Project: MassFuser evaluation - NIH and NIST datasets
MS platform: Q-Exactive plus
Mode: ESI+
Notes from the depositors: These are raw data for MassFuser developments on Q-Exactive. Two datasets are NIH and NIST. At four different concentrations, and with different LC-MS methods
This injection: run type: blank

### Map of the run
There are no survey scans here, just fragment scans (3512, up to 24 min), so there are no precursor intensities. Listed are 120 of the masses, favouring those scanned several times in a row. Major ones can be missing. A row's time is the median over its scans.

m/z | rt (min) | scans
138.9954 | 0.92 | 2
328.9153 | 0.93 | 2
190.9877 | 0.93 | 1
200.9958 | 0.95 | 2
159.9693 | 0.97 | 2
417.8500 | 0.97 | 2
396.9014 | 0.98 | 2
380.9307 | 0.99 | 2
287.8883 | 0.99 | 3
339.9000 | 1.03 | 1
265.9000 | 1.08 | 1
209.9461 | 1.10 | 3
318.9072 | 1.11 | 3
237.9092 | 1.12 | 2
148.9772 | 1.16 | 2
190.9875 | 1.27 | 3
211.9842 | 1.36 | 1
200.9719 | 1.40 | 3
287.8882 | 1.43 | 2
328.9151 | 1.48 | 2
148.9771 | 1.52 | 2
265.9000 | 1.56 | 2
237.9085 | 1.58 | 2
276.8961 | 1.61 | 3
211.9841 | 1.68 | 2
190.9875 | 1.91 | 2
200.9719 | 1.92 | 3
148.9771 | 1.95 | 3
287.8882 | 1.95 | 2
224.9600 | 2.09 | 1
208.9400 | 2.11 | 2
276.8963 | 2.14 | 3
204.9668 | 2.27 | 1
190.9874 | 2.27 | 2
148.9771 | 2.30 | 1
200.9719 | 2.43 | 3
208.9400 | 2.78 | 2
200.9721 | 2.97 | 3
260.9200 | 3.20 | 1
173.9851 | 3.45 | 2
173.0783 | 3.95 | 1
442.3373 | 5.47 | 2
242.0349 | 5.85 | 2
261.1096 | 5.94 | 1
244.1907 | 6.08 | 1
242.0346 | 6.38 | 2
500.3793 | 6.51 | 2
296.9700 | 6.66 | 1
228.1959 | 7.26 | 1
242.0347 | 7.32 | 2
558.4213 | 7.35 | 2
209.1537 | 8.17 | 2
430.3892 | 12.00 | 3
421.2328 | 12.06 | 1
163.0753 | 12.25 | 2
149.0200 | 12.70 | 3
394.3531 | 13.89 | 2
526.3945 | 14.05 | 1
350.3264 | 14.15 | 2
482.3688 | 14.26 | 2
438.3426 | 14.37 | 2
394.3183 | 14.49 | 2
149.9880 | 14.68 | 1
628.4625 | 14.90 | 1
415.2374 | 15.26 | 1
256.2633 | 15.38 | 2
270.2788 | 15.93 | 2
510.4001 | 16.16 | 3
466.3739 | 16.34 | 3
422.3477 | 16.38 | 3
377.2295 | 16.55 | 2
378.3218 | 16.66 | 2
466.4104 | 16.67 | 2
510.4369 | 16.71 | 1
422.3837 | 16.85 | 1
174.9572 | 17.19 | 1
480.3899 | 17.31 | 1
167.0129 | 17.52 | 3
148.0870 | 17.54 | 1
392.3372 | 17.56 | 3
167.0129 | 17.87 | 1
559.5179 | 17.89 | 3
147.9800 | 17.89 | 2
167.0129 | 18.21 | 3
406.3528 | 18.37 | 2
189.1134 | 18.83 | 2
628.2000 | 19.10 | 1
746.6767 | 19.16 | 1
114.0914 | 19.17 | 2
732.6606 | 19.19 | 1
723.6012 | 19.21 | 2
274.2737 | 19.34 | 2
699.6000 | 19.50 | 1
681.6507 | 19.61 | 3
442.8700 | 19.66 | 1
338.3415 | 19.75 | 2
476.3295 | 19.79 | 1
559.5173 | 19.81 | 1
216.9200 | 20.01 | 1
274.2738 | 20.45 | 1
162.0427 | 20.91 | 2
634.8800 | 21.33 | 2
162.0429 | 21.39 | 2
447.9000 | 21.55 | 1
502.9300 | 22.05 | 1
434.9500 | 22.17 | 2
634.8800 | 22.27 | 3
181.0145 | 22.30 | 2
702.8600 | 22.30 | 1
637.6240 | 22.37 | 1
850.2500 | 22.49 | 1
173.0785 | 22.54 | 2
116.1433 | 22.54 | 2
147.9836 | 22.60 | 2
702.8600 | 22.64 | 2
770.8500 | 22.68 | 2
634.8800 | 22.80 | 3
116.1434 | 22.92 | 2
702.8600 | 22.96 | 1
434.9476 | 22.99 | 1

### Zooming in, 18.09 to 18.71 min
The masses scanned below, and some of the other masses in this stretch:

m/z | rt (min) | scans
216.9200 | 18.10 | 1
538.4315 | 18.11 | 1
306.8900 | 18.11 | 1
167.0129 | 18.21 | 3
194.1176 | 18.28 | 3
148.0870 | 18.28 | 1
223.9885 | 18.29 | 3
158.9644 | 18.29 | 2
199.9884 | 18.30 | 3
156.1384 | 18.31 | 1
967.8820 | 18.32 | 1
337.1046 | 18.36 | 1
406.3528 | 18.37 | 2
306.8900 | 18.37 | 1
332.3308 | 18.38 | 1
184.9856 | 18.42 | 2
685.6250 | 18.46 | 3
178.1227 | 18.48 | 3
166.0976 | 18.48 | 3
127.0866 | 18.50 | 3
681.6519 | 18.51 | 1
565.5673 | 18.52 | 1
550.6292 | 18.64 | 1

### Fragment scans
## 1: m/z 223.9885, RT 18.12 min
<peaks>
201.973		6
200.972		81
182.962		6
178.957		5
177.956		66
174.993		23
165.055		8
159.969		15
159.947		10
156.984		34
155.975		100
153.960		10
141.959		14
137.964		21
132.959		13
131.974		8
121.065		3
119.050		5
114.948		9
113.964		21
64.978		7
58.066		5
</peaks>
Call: Likely inorganic or metal-containing ion.

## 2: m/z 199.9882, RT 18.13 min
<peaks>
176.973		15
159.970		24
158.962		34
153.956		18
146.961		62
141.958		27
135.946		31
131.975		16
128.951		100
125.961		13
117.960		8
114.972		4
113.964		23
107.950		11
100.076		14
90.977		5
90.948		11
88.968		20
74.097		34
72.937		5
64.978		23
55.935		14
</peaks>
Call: Likely inorganic or metal-containing ion.

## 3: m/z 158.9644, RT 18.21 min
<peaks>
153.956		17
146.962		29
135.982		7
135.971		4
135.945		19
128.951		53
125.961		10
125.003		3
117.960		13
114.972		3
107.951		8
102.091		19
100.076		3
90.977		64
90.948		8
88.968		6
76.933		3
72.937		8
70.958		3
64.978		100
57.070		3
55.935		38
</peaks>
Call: Likely salt cluster ion.

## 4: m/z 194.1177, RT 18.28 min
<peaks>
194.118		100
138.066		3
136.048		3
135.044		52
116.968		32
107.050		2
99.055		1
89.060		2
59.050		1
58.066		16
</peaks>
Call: [M]+ of C11H16NO2; best candidate, uncertain: (4-carboxyphenyl)methyl-trimethylazanium, C[N+](C)(C)Cc1ccc(C(=O)O)cc1.
Peaks:
  m/z 58.066 C3H8N+
  m/z 107.050 C7H7O+ (C4H9NO lost)
  m/z 135.044 C8H7O2+ (C3H9N lost)
  m/z 194.118 precursor
Chance of each structure for C11H16NO2 [M]+:
  (4-carboxyphenyl)methyl-trimethylazanium, C[N+](C)(C)Cc1ccc(C(=O)O)cc1 0.54
  (3-carboxyphenyl)methyl-trimethylazanium, C[N+](C)(C)Cc1cccc(C(=O)O)c1 0.06
  something else 0.40

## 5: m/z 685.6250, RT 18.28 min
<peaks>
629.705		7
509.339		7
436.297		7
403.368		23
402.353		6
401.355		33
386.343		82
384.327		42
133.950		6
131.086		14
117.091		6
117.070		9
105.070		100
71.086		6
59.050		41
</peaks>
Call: Likely formula C44H80N2O3 ([M+H]+, ion C44H81N2O3+).
Peaks:
  m/z 59.050 C3H7O+
  m/z 71.086 C5H11+
  m/z 105.070 C8H9+
  m/z 117.070 C9H9+
  m/z 117.091 C6H13O2+
  m/z 131.086 C10H11+
  m/z 384.327 C26H42NO+
  m/z 386.343 C26H44NO+
  m/z 401.355 C26H45N2O+
  m/z 403.368 C26H47N2O+

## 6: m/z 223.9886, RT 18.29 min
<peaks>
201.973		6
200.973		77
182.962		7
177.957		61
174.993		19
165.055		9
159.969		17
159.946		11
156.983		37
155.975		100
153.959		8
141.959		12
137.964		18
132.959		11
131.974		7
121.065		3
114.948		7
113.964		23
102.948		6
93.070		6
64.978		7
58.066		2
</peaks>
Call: Likely inorganic or metal-containing ion.

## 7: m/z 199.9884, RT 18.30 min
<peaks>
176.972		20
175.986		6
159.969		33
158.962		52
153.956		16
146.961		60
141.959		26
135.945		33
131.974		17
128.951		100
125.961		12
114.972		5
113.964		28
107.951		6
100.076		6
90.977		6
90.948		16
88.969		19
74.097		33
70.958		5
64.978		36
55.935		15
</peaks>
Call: Likely inorganic or metal-containing ion.

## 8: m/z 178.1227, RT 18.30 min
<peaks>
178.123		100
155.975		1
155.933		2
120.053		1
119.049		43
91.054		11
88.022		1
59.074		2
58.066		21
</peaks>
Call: Ion formula C11H16NO+; adduct and structure open.
Peaks:
  m/z 58.066 C3H8N+
  m/z 91.054 C7H7+ (C4H9NO lost)
  m/z 119.049 C8H7O+ (C3H9N lost)
  m/z 178.123 precursor
Chance of each structure for C11H16NO [M]+:
  (3-formylphenyl)methyl-trimethylazanium, C[N+](C)(C)Cc1cccc(C=O)c1 0.34
  (2-formylphenyl)methyl-trimethylazanium, C[N+](C)(C)Cc1ccccc1C=O 0.27
  trimethyl(phenacyl)azanium, C[N+](C)(C)CC(=O)c1ccccc1 0.16
  (4-formylphenyl)methyl-trimethylazanium, C[N+](C)(C)Cc1ccc(C=O)cc1 0.04
  something else 0.19

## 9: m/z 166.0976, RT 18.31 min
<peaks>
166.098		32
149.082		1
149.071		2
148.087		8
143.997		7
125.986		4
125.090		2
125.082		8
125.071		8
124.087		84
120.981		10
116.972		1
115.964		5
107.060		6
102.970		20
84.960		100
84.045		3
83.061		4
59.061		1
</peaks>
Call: Tentative composition C8H12N3O+. Much of the strong signal is not assigned to this ion.

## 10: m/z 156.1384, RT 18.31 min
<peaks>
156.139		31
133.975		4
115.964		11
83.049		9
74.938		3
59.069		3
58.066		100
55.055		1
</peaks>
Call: [M+H]+ of C9H17NO; best candidate, uncertain: Triacetonamine, CC1(C)CC(=O)CC(C)(C)N1.
Peaks:
  m/z 58.066 C3H8N+ (C6H10O lost)
  m/z 83.049 C5H7O+ (C4H11N lost)
  m/z 156.139 precursor
Chance of each structure for C9H17NO [M+H]+:
  Triacetonamine, CC1(C)CC(=O)CC(C)(C)N1 0.55
  1-ethyl-2,2-dimethylpiperidin-4-one, CCN1CCC(=O)CC1(C)C 0.04
  something else 0.41

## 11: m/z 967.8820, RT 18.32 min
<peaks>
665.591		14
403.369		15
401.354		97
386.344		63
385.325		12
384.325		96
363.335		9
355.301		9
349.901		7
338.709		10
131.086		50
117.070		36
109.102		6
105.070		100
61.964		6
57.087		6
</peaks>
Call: No annotation.

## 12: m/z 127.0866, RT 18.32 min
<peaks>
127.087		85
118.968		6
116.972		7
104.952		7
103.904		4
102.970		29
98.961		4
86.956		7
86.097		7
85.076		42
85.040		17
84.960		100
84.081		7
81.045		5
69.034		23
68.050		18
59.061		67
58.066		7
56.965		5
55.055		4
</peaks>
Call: Likely formula C6H10N2O ([M+H]+, ion C6H11N2O+).
Peaks:
  m/z 58.066 C3H8N+ (C3H3NO lost)
  m/z 59.061 C2H7N2+ (C4H4O lost)
  m/z 68.050 C4H6N+ (C2H5NO lost)
  m/z 69.034 C4H5O+ (C2H6N2 lost)
  m/z 81.045 C4H5N2+ (C2H6O lost)
  m/z 84.081 C5H10N+ (HNCO lost)
  m/z 85.040 C3H5N2O+ (C3H6 lost)
  m/z 85.076 C4H9N2+ (C2H2O lost)
  m/z 127.087 precursor
Chance of each structure for C6H10N2O [M+H]+:
  2,4-dimethyl-4,5-dihydro-1H-pyrimidin-6-one, CC1=NC(C)CC(=O)N1 0.43
  2-methyl-1,4,5,6-tetrahydro-1,3-diazepin-7-one, CC1=NCCCC(=O)N1 0.05
  CC=CC(=O)NC(C)=N (in silico) 0.03
  something else 0.49

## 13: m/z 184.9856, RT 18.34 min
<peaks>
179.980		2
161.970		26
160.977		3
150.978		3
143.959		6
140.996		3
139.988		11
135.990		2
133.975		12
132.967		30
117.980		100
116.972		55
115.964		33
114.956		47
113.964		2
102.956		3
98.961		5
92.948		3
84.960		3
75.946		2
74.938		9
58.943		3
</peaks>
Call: Likely inorganic or metal-containing ion.

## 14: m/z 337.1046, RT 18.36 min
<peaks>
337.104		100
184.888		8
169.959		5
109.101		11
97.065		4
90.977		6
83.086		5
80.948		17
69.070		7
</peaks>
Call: Unknown.

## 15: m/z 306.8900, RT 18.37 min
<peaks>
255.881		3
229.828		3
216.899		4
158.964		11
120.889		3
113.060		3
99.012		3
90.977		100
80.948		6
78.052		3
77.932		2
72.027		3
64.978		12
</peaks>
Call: Likely inorganic or metal-containing ion.

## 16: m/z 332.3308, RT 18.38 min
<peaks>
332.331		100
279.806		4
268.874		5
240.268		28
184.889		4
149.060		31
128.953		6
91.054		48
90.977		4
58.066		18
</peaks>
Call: Benzyl-dimethyl-tetradecylammonium, CCCCCCCCCCCCCC[N+](C)(C)Cc1ccccc1 or a close isomer (C23H42N, [M]+).
Peaks:
  m/z 58.066 C3H8N+
  m/z 91.054 C7H7+
  m/z 240.268 C16H34N+ (C7H8 lost)
  m/z 332.331 precursor

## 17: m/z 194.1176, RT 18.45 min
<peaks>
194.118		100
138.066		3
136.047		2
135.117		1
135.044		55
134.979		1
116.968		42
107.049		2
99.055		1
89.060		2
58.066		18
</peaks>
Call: Ion formula C11H16NO2+; adduct and structure open.
Peaks:
  m/z 58.066 C3H8N+
  m/z 135.044 C8H7O2+ (C3H9N lost)
  m/z 194.118 precursor
Chance of each structure:
  (3-carboxyphenyl)methyl-trimethylazanium, C[N+](C)(C)Cc1cccc(C(=O)O)c1 as [M]+ 0.18
  (4-carboxyphenyl)methyl-trimethylazanium, C[N+](C)(C)Cc1ccc(C(=O)O)cc1 as [M]+ 0.18
  1,3-Benzodioxolylbutanamine, CCC(N)Cc1ccc2c(c1)OCO2 as [M+H]+ 0.05
  something else 0.59

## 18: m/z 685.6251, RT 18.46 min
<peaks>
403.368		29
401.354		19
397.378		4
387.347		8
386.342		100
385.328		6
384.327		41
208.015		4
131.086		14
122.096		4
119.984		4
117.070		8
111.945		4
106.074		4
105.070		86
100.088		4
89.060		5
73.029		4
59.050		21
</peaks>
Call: Likely formula C44H80N2O3 ([M+H]+, ion C44H81N2O3+).
Peaks:
  m/z 59.050 C3H7O+
  m/z 73.029 C3H5O2+
  m/z 105.070 C8H9+
  m/z 117.070 C9H9+
  m/z 131.086 C10H11+
  m/z 384.327 C26H42NO+
  m/z 386.342 C26H44NO+
  m/z 397.378 C24H49N2O2+
  m/z 401.354 C26H45N2O+
  m/z 403.368 C26H47N2O+

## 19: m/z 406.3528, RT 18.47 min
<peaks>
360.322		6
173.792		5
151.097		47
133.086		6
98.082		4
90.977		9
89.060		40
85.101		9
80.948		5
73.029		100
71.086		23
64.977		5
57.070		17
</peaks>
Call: Likely formula C22H44O5 ([M+NH4]+, ion C22H48NO5+).
Peaks:
  m/z 57.070 C4H9+
  m/z 71.086 C5H11+
  m/z 73.029 C3H5O2+
  m/z 85.101 C6H13+
  m/z 151.097 C6H15O4+
Chance of each structure for C22H44O5 [M+NH4]+:
  CCCCCCCCCCCCCCCOCCOCCOCCOC=O (in silico) 0.16
  something else 0.84

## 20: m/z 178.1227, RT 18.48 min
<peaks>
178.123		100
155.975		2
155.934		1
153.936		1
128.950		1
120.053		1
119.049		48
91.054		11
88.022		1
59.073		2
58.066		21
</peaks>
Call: Ion formula C11H16NO+; adduct and structure open.
Peaks:
  m/z 58.066 C3H8N+
  m/z 91.054 C7H7+ (C4H9NO lost)
  m/z 119.049 C8H7O+ (C3H9N lost)
  m/z 178.123 precursor
Chance of each structure for C11H16NO [M]+:
  (3-formylphenyl)methyl-trimethylazanium, C[N+](C)(C)Cc1cccc(C=O)c1 0.34
  (2-formylphenyl)methyl-trimethylazanium, C[N+](C)(C)Cc1ccccc1C=O 0.27
  trimethyl(phenacyl)azanium, C[N+](C)(C)CC(=O)c1ccccc1 0.16
  (4-formylphenyl)methyl-trimethylazanium, C[N+](C)(C)Cc1ccc(C=O)cc1 0.04
  something else 0.19

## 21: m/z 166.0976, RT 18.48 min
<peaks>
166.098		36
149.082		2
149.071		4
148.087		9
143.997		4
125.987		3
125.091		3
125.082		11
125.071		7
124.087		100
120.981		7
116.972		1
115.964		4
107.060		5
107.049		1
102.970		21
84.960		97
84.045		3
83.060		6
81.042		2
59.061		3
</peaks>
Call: Tentative composition C8H12N3O+.

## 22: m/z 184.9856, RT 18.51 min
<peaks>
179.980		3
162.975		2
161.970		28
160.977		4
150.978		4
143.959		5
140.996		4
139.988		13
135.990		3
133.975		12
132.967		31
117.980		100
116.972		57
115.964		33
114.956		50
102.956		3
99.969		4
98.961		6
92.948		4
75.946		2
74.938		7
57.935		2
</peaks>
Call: Likely inorganic or metal-containing ion.

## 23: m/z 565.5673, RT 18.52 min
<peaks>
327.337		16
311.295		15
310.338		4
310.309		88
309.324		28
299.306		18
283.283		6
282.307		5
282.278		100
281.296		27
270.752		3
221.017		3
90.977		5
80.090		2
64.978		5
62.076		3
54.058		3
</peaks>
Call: [M+H]+ of C36H72N2O2; probably N-[2-(hexadecanoylamino)ethyl]octadecanamide, CCCCCCCCCCCCCCCCCC(=O)NCCNC(=O)CCCCCCCCCCCCCCC or a near isomer.
Peaks:
  m/z 281.296 C18H37N2+
  m/z 282.278 C18H36NO+
  m/z 299.306 C18H39N2O+
  m/z 309.324 C20H41N2+
  m/z 310.309 C20H40NO+
  m/z 311.295 C20H39O2+
  m/z 327.337 C20H43N2O+

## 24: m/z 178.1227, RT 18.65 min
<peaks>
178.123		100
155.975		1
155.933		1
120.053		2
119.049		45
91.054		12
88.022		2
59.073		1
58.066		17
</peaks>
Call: Ion formula C11H16NO+; adduct and structure open.
Peaks:
  m/z 58.066 C3H8N+
  m/z 91.054 C7H7+ (C4H9NO lost)
  m/z 119.049 C8H7O+ (C3H9N lost)
  m/z 178.123 precursor
Chance of each structure for C11H16NO [M]+:
  (3-formylphenyl)methyl-trimethylazanium, C[N+](C)(C)Cc1cccc(C=O)c1 0.34
  (2-formylphenyl)methyl-trimethylazanium, C[N+](C)(C)Cc1ccccc1C=O 0.27
  trimethyl(phenacyl)azanium, C[N+](C)(C)CC(=O)c1ccccc1 0.16
  (4-formylphenyl)methyl-trimethylazanium, C[N+](C)(C)Cc1ccc(C=O)cc1 0.04
  something else 0.19

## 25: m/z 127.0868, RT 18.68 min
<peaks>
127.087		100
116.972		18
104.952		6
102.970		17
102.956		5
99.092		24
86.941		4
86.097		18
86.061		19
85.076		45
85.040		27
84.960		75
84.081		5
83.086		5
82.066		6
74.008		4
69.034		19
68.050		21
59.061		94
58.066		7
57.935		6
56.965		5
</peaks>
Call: Likely formula C6H10N2O ([M+H]+, ion C6H11N2O+).
Peaks:
  m/z 58.066 C3H8N+ (C3H3NO lost)
  m/z 59.061 C2H7N2+ (C4H4O lost)
  m/z 68.050 C4H6N+ (C2H5NO lost)
  m/z 69.034 C4H5O+ (C2H6N2 lost)
  m/z 82.066 C5H8N+ (CH3NO lost)
  m/z 84.081 C5H10N+ (HNCO lost)
  m/z 85.040 C3H5N2O+ (C3H6 lost)
  m/z 85.076 C4H9N2+ (C2H2O lost)
  m/z 86.061 C4H8NO+ (C2H3N lost)
  m/z 99.092 C5H11N2+ (CO lost)
  m/z 127.087 precursor
Chance of each structure for C6H10N2O [M+H]+:
  2,4-dimethyl-4,5-dihydro-1H-pyrimidin-6-one, CC1=NC(C)CC(=O)N1 0.43
  2-methyl-1,4,5,6-tetrahydro-1,3-diazepin-7-one, CC1=NCCCC(=O)N1 0.05
  CC=CC(=O)NC(C)=N (in silico) 0.03
  something else 0.49

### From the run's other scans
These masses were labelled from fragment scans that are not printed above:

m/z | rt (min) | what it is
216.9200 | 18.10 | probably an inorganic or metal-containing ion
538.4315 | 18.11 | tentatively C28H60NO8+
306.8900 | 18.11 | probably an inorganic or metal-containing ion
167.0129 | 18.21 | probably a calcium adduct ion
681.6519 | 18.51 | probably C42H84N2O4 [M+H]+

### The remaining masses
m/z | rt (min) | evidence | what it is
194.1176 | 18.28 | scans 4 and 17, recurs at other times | tentatively (4-carboxyphenyl)methyl-trimethylazanium, C11H16NO2 [M]+, usually a lab contaminant (perhaps background, or a peak's tail)
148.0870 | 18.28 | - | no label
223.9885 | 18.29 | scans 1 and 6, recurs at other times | probably an inorganic or metal-containing ion (perhaps background, or a peak's tail)
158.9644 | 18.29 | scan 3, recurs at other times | probably a salt cluster ion (perhaps background, or a peak's tail)
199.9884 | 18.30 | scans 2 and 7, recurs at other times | probably an inorganic or metal-containing ion (perhaps background, or a peak's tail)
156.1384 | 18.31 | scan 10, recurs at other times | tentatively Triacetonamine, C9H17NO [M+H]+, usually a lab contaminant (perhaps background, or a peak's tail)
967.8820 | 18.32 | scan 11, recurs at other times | no label (perhaps background, or a peak's tail)
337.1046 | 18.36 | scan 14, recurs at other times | no label (perhaps background, or a peak's tail)
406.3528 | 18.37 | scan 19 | probably C22H44O5 [M+NH4]+
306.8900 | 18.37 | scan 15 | probably an inorganic or metal-containing ion
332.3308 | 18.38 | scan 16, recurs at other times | Benzyl-dimethyl-tetradecylammonium or an isomer, C23H42N [M]+, usually a lab contaminant (perhaps background, or a peak's tail)
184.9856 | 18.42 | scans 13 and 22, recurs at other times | probably an inorganic or metal-containing ion (perhaps background, or a peak's tail)
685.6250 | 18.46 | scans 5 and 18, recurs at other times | probably C44H80N2O3 [M+H]+ (perhaps background, or a peak's tail)
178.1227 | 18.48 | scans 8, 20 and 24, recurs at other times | C11H16NO+ (perhaps background, or a peak's tail)
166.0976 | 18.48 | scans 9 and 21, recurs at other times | tentatively C8H12N3O+ (the spectrum may be mixed) (perhaps background, or a peak's tail)
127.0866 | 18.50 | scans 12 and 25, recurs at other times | probably C6H10N2O [M+H]+ (perhaps background, or a peak's tail)
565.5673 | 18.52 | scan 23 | likely N-[2-(hexadecanoylamino)ethyl]octadecanamide or an isomer, C36H72N2O2 [M+H]+, usually a lab contaminant
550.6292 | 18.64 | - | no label